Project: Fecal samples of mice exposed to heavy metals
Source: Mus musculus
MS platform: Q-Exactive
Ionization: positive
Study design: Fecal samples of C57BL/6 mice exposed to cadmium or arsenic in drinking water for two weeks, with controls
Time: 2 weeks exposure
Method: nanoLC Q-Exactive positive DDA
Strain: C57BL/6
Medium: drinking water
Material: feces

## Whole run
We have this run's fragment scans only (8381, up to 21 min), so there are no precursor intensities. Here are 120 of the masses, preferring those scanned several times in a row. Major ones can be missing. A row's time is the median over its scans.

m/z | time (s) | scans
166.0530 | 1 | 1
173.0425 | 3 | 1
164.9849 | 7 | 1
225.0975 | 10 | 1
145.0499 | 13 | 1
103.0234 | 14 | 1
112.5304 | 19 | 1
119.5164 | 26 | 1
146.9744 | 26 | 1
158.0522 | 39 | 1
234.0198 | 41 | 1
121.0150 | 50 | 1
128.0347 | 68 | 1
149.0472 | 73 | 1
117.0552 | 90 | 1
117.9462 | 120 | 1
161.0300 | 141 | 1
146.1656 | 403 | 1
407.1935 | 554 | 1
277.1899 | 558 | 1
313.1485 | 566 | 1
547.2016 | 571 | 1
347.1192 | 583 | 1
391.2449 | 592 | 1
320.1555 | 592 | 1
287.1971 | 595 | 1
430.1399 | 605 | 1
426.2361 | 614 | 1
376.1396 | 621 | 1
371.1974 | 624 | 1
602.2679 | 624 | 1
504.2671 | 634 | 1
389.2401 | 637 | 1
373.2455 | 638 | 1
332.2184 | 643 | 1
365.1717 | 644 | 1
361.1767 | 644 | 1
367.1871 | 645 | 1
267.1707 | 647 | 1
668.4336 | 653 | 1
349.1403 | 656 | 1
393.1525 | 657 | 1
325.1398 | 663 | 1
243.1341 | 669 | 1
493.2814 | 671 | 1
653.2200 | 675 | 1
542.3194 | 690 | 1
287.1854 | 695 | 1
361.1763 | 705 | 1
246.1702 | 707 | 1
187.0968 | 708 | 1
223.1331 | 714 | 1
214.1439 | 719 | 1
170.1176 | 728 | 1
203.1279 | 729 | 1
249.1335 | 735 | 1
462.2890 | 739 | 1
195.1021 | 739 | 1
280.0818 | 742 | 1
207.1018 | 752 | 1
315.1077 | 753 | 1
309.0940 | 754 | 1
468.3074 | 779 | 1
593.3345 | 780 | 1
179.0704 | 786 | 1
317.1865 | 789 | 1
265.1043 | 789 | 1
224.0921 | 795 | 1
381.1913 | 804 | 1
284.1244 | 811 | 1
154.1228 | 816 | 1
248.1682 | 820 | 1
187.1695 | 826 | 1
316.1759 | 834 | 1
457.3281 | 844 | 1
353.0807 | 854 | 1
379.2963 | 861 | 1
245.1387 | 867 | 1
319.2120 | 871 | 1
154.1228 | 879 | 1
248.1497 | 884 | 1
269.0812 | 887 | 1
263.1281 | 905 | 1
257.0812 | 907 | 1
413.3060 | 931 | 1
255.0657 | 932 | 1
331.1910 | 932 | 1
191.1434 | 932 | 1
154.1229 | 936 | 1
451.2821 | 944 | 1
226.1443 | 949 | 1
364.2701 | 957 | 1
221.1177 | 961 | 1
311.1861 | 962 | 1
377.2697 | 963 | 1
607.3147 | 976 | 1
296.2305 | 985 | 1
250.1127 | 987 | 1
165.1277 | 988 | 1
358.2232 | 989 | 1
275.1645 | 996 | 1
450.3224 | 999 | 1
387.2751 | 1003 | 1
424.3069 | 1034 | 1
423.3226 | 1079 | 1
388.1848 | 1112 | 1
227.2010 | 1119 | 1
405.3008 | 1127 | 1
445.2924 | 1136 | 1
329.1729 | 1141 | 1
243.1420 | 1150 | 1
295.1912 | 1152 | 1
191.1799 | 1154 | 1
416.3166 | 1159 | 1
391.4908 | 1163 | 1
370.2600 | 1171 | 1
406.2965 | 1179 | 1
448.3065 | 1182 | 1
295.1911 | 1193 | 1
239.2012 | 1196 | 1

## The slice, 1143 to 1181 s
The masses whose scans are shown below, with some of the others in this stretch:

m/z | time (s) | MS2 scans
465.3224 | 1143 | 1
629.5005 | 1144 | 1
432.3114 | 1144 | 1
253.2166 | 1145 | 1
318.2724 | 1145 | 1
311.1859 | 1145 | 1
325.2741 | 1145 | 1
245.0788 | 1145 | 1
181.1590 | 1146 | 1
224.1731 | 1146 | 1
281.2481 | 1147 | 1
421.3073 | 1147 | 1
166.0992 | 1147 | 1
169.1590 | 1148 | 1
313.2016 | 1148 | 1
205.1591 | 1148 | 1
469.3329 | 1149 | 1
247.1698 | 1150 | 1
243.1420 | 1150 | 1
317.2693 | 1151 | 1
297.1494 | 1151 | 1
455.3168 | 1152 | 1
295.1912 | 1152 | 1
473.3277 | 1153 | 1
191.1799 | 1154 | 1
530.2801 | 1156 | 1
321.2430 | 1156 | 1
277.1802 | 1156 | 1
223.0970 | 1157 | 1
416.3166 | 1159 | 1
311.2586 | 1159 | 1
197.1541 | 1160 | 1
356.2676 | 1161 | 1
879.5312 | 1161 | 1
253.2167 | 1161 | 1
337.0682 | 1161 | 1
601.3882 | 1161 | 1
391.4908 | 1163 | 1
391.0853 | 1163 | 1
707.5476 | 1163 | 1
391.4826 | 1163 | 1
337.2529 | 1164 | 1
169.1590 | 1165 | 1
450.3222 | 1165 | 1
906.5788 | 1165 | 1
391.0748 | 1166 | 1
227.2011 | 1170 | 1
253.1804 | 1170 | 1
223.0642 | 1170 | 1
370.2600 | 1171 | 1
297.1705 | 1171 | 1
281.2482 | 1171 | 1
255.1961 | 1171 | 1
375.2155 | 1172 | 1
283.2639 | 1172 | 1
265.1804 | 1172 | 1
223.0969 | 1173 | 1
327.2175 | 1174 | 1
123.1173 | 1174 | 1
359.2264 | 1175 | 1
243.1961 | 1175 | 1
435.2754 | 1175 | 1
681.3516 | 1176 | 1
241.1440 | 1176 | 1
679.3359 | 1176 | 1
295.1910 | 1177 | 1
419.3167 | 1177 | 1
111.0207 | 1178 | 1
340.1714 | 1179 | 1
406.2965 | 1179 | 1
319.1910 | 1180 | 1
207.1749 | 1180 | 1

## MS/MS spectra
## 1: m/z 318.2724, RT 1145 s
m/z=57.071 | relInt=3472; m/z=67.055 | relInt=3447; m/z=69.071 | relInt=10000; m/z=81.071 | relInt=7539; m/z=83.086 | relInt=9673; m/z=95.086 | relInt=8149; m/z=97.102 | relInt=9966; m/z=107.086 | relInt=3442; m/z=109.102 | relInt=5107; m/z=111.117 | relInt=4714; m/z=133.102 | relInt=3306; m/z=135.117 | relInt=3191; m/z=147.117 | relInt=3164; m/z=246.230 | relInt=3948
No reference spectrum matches. No confident formula. Low-mass fragments fit 111.117 C8H15+, 109.102 C8H13+, 107.086 C8H11+, 97.102 C7H13+, 95.086 C7H11+, 83.086 C6H11+, 81.071 C6H9+, 69.071 C5H9+, 67.055 C5H7+.

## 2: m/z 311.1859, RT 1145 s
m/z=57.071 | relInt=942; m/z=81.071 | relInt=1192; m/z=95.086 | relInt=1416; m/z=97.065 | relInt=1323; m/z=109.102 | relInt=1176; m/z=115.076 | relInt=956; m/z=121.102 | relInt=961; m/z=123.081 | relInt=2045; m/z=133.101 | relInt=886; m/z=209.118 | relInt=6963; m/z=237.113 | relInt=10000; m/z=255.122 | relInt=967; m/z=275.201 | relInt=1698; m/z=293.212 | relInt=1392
Tentative composition C17H27O5+.
Peak assignments: 57.071 C4H9+; 81.071 C6H9+; 95.086 C7H11+; 97.065 C6H9O+; 109.102 C8H13+; 115.076 C6H11O2+; 121.102 C9H13+; 123.081 C8H11O+; 133.101 C10H13+; 209.118 C12H17O3+; 237.113 C13H17O4+

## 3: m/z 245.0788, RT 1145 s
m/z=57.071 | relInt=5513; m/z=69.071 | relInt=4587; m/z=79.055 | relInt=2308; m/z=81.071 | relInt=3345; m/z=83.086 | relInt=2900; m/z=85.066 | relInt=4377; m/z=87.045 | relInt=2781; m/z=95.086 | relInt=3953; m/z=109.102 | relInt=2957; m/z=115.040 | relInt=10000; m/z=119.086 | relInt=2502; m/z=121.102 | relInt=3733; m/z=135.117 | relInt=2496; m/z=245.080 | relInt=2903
Tentative composition C12H14NaO4+.
Peak assignments: 57.071 C4H9+; 69.071 C5H9+; 79.055 C6H7+; 81.071 C6H9+; 83.086 C6H11+; 85.066 C5H9O+; 87.045 C4H7O2+; 95.086 C7H11+; 109.102 C8H13+; 115.040 C5H7O3+; 119.086 C9H11+; 121.102 C9H13+; 245.080 C12H14NaO4+ (precursor)

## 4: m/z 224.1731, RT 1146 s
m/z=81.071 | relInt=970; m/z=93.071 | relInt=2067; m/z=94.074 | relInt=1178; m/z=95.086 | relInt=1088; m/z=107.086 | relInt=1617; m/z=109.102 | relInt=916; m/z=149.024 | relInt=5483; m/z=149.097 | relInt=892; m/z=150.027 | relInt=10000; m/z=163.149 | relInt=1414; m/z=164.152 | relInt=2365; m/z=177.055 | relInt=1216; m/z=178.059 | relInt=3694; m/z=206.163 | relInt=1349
Composition C14H23O2+; not identified further. The selected precursor is its M+1 isotope peak.

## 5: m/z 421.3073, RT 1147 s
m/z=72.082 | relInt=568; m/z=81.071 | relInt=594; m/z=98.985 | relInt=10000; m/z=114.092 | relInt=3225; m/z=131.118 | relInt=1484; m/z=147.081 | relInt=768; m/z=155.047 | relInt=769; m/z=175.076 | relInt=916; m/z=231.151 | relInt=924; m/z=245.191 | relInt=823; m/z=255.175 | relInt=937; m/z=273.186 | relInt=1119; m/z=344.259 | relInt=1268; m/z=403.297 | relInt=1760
Tentative composition C24H41N2O4+. This scan alone may not settle the call. Some main peaks are unassigned, so the spectrum may be mixed.

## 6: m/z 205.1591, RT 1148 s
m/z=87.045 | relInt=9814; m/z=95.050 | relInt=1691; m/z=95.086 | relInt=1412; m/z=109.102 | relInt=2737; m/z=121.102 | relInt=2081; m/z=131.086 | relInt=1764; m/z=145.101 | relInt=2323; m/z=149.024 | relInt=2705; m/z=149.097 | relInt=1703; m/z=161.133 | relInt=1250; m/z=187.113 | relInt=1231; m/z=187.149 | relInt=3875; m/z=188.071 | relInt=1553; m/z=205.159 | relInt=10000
Composition C14H21O+; not identified further.
Peak assignments: 95.050 C6H7O+; 95.086 C7H11+; 109.102 C8H13+; 121.102 C9H13+; 131.086 C10H11+; 145.101 C11H13+; 149.097 C10H13O+; 161.133 C12H17+; 187.149 C14H19+; 205.159 C14H21O+ (precursor)

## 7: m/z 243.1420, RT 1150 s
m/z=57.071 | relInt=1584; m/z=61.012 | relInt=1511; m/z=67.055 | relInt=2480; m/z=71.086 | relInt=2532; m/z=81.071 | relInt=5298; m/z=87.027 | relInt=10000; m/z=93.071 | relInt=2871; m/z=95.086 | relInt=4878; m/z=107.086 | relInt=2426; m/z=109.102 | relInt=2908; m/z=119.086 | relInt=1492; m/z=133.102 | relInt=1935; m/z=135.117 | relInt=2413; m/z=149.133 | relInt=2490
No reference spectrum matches. Formula candidates: C13H23O2S+, score 0.80. Assuming C13H23O2S+: fragment formulas: 149.133 C11H17+, 135.117 C10H15+, 133.102 C10H13+, 119.086 C9H11+, 109.102 C8H13+, 107.086 C8H11+, 95.086 C7H11+, 93.071 C7H9+, 87.027 C4H7S+, 81.071 C6H9+, 71.086 C5H11+, 67.055 C5H7+, 61.012 C2H5S+, 57.071 C4H9+.

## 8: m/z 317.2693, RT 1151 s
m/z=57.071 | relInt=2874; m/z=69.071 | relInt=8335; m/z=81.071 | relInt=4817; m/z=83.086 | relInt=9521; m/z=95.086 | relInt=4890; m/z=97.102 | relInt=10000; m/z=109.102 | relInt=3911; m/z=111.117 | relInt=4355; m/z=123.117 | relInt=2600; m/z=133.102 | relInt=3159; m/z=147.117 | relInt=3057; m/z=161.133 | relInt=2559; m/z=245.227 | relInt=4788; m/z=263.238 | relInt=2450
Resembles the [M+H]+ spectrum of FA 18:1;O2 (m/z 315.2530); the precursor differs by +H2. That gives C18H36O4 ([M+H]+). Treat the relationship as a lead only.
Peak assignments: 57.071 C4H9+; 69.071 C5H9+; 81.071 C6H9+; 83.086 C6H11+; 95.086 C7H11+; 97.102 C7H13+; 109.102 C8H13+; 111.117 C8H15+; 123.117 C9H15+; 133.102 C10H13+; 147.117 C11H15+; 161.133 C12H17+; 263.238 C18H31O+

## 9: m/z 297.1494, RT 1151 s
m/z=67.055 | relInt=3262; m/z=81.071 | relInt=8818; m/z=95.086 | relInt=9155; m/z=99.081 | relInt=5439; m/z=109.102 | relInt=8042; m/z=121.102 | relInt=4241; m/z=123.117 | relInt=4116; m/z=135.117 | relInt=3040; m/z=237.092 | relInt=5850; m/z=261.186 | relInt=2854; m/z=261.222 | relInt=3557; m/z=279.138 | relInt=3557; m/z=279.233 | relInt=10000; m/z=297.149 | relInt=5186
Composition C19H21O3+; not identified further.
Peak assignments: 67.055 C5H7+; 81.071 C6H9+; 95.086 C7H11+; 99.081 C6H11O+; 109.102 C8H13+; 121.102 C9H13+; 123.117 C9H15+; 135.117 C10H15+; 237.092 C16H13O2+; 297.149 C19H21O3+ (precursor)

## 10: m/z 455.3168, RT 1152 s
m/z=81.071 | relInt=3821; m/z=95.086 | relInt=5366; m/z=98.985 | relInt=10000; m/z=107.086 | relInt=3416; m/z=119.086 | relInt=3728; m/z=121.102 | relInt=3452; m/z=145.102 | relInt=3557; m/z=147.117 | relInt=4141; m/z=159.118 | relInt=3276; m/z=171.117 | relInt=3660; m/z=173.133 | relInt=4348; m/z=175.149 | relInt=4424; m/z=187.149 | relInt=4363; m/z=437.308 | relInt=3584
Composition C29H43O4+; not identified further. This ion alone may not settle the call.
Peak assignments: 81.071 C6H9+; 95.086 C7H11+; 107.086 C8H11+; 119.086 C9H11+; 121.102 C9H13+; 145.102 C11H13+; 147.117 C11H15+; 159.118 C12H15+; 171.117 C13H15+; 173.133 C13H17+; 175.149 C13H19+; 187.149 C14H19+; 437.308 C29H41O3+

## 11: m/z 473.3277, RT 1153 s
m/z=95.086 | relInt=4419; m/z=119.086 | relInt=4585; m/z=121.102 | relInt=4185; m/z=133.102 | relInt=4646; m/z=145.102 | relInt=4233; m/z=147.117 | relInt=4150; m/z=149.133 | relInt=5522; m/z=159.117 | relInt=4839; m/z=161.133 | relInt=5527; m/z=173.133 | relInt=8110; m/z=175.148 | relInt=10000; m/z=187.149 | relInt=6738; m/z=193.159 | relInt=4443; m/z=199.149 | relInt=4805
Level 3: related to the [M+H]+ ion of ilexgeninA, CC1CCC2(C(=O)O)CCC3(C)C(=CCC4C5(C)CCC(O)C(C)(C(=O)O)C5CCC43C)C2C1(C)O, with -CH2O (-30.0106 Da). Formula C29H44O5, [M+H]+. The formula is firmer than the structure.
Peak assignments: 95.086 C7H11+; 119.086 C9H11+; 121.102 C9H13+; 133.102 C10H13+; 145.102 C11H13+; 147.117 C11H15+; 149.133 C11H17+; 159.117 C12H15+; 161.133 C12H17+; 173.133 C13H17+; 175.148 C13H19+; 187.149 C14H19+; 193.159 C13H21O+; 199.149 C15H19+

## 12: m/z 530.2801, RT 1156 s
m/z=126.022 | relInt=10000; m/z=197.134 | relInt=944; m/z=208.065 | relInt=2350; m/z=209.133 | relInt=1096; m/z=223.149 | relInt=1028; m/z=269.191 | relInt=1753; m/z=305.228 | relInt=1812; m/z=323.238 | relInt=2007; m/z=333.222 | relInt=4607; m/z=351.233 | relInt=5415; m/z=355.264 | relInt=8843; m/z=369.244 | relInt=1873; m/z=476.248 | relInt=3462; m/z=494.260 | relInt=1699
Likely formula C26H43NO8S ([M+H]+, ion C26H44NO8S+). Class: Steroids and steroid derivatives.
Chance of each structure for C26H43NO8S [M+H]+: CC(C=CC(=O)NCCS(=O)(=O)O)C1CCC2C3C(O)C(O)C4CC(O)CCC4(C)C3CC(O)C12C (0.27); CC(C=CC(=O)NCCS(=O)(=O)O)C1CCC2C3C(O)C(O)C4CC(O)C(O)CC4(C)C3CCC12C (in silico) (0.03); other (0.70)
Peak assignments: 126.022 C2H8NO3S+; 197.134 C15H17+; 208.065 C7H14NO4S+; 209.133 C16H17+; 223.149 C17H19+; 269.191 C19H25O+; 305.228 C23H29+; 323.238 C23H31O+; 333.222 C24H29O+; 351.233 C24H31O2+; 355.264 C24H35O2+; 369.244 C24H33O3+; 476.248 C26H38NO5S+; 494.260 C26H40NO6S+

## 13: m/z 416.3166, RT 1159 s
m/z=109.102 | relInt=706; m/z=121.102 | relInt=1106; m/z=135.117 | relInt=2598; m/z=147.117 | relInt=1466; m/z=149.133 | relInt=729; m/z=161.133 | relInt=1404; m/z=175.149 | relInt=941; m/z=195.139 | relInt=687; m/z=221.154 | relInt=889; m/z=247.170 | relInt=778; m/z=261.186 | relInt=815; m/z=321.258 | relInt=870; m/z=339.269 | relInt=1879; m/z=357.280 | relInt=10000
Composition C26H42NO3+; not identified further. Class: Steroids and steroid derivatives.
Peak assignments: 109.102 C8H13+; 121.102 C9H13+; 135.117 C10H15+; 147.117 C11H15+; 149.133 C11H17+; 161.133 C12H17+; 175.149 C13H19+; 195.139 C12H19O2+; 221.154 C14H21O2+; 247.170 C16H23O2+; 261.186 C17H25O2+; 321.258 C24H33+; 339.269 C24H35O+; 357.280 C24H37O2+

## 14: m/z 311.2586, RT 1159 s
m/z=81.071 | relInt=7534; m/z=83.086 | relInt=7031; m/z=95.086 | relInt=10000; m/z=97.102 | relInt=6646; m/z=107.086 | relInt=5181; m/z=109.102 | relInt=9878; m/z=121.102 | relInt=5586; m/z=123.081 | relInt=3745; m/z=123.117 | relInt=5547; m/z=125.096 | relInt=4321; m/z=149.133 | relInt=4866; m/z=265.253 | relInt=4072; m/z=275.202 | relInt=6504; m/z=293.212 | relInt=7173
Composition C19H35O3+; not identified further.
Peak assignments: 81.071 C6H9+; 83.086 C6H11+; 95.086 C7H11+; 97.102 C7H13+; 107.086 C8H11+; 109.102 C8H13+; 121.102 C9H13+; 123.081 C8H11O+; 123.117 C9H15+; 125.096 C8H13O+; 149.133 C11H17+; 265.253 C18H33O+

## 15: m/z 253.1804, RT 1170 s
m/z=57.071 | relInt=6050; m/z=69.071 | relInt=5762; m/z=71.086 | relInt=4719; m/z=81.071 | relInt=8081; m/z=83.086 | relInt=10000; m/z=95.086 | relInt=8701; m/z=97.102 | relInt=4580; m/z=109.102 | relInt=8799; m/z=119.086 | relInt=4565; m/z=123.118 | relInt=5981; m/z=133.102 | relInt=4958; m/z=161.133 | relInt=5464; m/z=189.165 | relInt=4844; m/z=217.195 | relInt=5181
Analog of b-Caryophyllene oxide (C=C1CCC2OC2(C)CCC2C1CC2(C)C); mass difference +31.9898, +O2. Likely C15H24O3, observed as [M+H]+. The scaffold is a hypothesis.
Peak assignments: 57.071 C4H9+; 69.071 C5H9+; 81.071 C6H9+; 83.086 C6H11+; 95.086 C7H11+; 97.102 C7H13+; 109.102 C8H13+; 119.086 C9H11+; 123.118 C9H15+; 133.102 C10H13+; 161.133 C12H17+

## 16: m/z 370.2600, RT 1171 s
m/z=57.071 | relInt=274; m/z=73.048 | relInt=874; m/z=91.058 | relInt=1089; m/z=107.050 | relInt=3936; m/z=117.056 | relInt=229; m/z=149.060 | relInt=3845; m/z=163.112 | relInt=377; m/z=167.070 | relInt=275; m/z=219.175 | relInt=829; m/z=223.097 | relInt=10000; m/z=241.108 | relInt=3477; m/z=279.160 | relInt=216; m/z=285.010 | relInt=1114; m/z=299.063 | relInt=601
Composition C20H36NO5+; not identified further. Some main peaks are unassigned, so the spectrum may be mixed.

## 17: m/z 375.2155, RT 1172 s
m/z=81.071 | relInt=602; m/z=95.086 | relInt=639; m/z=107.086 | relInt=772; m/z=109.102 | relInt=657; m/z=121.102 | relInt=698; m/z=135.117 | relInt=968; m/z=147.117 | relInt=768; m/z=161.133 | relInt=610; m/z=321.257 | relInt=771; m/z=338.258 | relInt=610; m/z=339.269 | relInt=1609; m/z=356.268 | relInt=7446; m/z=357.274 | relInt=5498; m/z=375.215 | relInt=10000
Composition C20H32NaO5+; not identified further. This ion alone may not settle the call. Some main peaks are unassigned, so the spectrum may be mixed.

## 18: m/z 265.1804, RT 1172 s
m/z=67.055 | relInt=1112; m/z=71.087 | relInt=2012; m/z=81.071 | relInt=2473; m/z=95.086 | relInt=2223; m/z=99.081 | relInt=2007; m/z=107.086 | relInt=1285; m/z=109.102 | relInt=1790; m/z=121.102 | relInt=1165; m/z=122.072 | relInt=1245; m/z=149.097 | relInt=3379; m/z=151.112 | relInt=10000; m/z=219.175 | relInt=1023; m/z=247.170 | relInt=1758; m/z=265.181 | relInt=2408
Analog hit: FA 18:3;O | [M+H]+ | delta -30.0470 | -C2H6. That gives C16H24O3 ([M+H]+). The scaffold is a hypothesis.
Peak assignments: 67.055 C5H7+; 71.087 C5H11+; 81.071 C6H9+; 95.086 C7H11+; 99.081 C6H11O+; 107.086 C8H11+; 109.102 C8H13+; 121.102 C9H13+; 149.097 C10H13O+; 151.112 C10H15O+; 247.170 C16H23O2+; 265.181 C16H25O3+ (precursor)

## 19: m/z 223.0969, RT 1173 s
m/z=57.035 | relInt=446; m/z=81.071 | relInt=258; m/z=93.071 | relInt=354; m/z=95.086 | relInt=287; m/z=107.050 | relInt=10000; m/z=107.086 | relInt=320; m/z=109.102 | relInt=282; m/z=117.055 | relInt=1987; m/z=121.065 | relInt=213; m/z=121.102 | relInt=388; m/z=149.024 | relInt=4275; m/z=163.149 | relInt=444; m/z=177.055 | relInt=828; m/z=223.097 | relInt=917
Likely formula C12H14O4 ([M+H]+, ion C12H15O4+).
Peak assignments: 57.035 C3H5O+; 107.050 C7H7O+; 117.055 C5H9O3+; 149.024 C8H5O3+; 177.055 C10H9O3+; 223.097 C12H15O4+ (precursor)

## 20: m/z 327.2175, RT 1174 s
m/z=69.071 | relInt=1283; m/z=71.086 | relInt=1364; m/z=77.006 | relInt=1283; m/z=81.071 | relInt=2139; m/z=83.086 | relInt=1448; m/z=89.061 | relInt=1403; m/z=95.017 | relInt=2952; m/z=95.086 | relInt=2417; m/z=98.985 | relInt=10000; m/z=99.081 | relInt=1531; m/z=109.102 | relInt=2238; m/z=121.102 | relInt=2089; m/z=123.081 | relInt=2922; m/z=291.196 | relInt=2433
Tentative composition C18H31O5+.
Peak assignments: 69.071 C5H9+; 71.086 C5H11+; 81.071 C6H9+; 83.086 C6H11+; 95.086 C7H11+; 99.081 C6H11O+; 109.102 C8H13+; 121.102 C9H13+; 123.081 C8H11O+; 291.196 C18H27O3+

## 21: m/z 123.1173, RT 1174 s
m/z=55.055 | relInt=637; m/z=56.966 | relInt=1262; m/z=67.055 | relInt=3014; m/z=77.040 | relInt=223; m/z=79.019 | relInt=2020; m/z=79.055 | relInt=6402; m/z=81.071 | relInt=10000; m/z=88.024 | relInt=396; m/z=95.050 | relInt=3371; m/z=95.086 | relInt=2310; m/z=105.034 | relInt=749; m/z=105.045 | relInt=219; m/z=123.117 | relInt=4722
Tentative composition C9H15+. This scan alone may not settle the call.
Peak assignments: 55.055 C4H7+; 67.055 C5H7+; 79.055 C6H7+; 81.071 C6H9+; 95.086 C7H11+; 123.117 C9H15+ (precursor)

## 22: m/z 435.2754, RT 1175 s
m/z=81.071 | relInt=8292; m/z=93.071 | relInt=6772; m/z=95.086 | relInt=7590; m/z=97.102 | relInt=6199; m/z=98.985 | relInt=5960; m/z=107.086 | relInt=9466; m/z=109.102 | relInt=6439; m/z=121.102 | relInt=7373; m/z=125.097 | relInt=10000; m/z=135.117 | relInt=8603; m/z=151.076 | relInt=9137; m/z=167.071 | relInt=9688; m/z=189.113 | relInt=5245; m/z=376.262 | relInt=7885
Tentative composition C25H39O6+.
Peak assignments: 81.071 C6H9+; 93.071 C7H9+; 95.086 C7H11+; 97.102 C7H13+; 107.086 C8H11+; 109.102 C8H13+; 121.102 C9H13+; 125.097 C8H13O+; 135.117 C10H15+; 151.076 C9H11O2+; 167.071 C9H11O3+; 189.113 C9H17O4+; 376.262 C23H36O4+•

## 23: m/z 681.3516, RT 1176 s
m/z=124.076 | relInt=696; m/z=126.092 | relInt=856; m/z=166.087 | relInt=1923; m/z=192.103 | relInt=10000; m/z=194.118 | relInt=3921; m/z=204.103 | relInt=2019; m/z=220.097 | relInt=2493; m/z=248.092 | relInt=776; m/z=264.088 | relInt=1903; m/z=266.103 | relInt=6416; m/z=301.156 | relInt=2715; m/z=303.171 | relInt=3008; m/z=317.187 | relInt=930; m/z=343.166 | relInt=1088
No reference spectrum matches. No confident formula. Low-mass fragments fit 126.092 C7H12NO+, 124.076 C7H10NO+.

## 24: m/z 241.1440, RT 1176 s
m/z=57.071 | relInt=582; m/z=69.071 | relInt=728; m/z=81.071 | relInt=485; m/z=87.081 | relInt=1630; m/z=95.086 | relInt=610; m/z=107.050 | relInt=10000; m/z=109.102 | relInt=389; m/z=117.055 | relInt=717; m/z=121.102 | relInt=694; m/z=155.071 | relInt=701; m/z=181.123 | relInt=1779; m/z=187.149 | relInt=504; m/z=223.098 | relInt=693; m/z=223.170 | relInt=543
Likely formula C13H20O4 ([M+H]+, ion C13H21O4+).
Peak assignments: 57.071 C4H9+; 69.071 C5H9+; 81.071 C6H9+; 87.081 C5H11O+; 95.086 C7H11+; 107.050 C7H7O+; 117.055 C5H9O3+; 121.102 C9H13+; 155.071 C8H11O3+; 181.123 C11H17O2+

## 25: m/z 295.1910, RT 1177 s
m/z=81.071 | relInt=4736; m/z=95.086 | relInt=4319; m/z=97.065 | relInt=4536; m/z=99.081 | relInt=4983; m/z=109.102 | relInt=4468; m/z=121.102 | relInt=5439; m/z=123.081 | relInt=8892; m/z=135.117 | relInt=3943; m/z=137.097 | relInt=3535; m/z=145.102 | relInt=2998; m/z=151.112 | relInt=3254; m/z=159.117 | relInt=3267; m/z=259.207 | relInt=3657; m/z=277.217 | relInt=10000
Tentative composition C17H27O4+.
Peak assignments: 81.071 C6H9+; 95.086 C7H11+; 97.065 C6H9O+; 99.081 C6H11O+; 109.102 C8H13+; 121.102 C9H13+; 123.081 C8H11O+; 135.117 C10H15+; 137.097 C9H13O+; 145.102 C11H13+; 151.112 C10H15O+; 159.117 C12H15+

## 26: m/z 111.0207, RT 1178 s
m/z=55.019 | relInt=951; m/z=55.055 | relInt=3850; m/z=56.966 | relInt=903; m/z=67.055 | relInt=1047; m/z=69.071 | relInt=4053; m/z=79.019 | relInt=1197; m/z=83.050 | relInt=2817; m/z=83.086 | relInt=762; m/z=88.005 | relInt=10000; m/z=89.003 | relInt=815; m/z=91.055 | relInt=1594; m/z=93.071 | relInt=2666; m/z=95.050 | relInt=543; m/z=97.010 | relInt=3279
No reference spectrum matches. No confident formula. Low-mass fragments fit 55.019 C3H3O+.

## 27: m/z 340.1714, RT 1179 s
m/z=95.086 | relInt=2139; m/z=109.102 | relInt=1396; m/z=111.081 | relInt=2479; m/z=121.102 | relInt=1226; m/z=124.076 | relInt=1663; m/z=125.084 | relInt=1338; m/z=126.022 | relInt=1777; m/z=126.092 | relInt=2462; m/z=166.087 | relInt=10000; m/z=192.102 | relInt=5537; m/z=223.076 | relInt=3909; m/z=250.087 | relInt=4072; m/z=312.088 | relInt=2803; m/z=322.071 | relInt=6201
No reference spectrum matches. No confident formula. Low-mass fragments fit 126.092 C7H12NO+, 124.076 C7H10NO+, 121.102 C9H13+, 111.081 C7H11O+, 109.102 C8H13+, 95.086 C7H11+.

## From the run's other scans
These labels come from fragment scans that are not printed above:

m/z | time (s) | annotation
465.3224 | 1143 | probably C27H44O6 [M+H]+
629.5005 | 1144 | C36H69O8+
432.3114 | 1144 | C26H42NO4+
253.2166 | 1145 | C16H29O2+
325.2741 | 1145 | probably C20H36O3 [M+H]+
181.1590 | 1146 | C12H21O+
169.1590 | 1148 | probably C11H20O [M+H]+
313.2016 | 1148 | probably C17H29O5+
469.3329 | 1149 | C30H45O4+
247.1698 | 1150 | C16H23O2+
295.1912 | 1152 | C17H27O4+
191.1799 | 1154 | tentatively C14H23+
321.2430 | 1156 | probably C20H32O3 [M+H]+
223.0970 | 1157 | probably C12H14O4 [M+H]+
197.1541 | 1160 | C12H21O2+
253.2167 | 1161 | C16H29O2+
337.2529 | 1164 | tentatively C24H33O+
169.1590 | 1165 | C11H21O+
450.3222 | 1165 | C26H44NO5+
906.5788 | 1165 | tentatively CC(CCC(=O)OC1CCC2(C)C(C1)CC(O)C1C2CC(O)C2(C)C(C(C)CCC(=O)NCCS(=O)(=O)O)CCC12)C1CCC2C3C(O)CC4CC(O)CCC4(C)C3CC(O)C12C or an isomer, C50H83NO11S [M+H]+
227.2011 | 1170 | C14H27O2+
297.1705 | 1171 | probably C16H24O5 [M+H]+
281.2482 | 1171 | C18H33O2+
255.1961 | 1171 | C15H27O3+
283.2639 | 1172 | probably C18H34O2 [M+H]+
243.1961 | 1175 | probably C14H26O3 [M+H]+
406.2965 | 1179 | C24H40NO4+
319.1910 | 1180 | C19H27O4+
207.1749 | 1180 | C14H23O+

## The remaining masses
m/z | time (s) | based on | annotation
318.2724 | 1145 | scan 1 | unknown
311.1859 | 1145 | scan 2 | tentatively C17H27O5+
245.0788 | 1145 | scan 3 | tentatively C12H14NaO4+
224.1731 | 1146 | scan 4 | perhaps an isotope peak of C14H23O2+
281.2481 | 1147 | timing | probably [M+H-2H2O]+ of the molecule that gives 317.2693 (C18H36O4)
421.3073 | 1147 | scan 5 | tentatively C24H41N2O4+ (the spectrum may be mixed)
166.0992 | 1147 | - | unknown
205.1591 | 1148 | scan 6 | C14H21O+
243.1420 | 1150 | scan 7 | unknown
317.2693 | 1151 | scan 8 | probably C18H36O4 [M+H]+
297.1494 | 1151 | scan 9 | C19H21O3+
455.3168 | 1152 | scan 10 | probably C29H43O4+
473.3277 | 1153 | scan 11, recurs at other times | probably C29H44O5 [M+H]+ (perhaps background, or a peak's tail)
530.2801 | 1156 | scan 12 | probably C26H43NO8S [M+H]+
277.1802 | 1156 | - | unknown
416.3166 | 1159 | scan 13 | C26H42NO3+
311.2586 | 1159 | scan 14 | C19H35O3+
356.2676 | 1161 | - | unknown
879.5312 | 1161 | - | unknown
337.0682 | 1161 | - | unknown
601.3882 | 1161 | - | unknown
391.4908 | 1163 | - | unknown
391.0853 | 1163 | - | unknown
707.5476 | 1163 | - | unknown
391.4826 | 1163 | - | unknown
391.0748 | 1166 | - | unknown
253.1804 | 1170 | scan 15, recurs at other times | probably C15H24O3 [M+H]+ (perhaps background, or a peak's tail)
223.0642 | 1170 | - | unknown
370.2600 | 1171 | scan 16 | probably C20H36NO5+ (the spectrum may be mixed)
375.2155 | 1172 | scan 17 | probably C20H32NaO5+ (the spectrum may be mixed)
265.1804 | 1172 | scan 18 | probably C16H24O3 [M+H]+
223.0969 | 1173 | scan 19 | probably C12H14O4 [M+H]+
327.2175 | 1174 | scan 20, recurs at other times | tentatively C18H31O5+ (perhaps background, or a peak's tail)
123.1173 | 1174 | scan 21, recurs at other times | tentatively C9H15+ (perhaps background, or a peak's tail)
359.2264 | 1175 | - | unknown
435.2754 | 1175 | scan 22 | tentatively C25H39O6+
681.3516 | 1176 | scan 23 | unknown
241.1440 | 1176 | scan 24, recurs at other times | probably C13H20O4 [M+H]+ (perhaps background, or a peak's tail)
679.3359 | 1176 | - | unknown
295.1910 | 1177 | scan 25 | tentatively C17H27O4+
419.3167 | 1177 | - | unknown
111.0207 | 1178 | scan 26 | unknown
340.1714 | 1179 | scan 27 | unknown

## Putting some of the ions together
- At 1151 s, 2 masses probably come from one molecule, C18H36O4: 317.2693 [M+H]+ and 281.2481 [M+H-2H2O]+.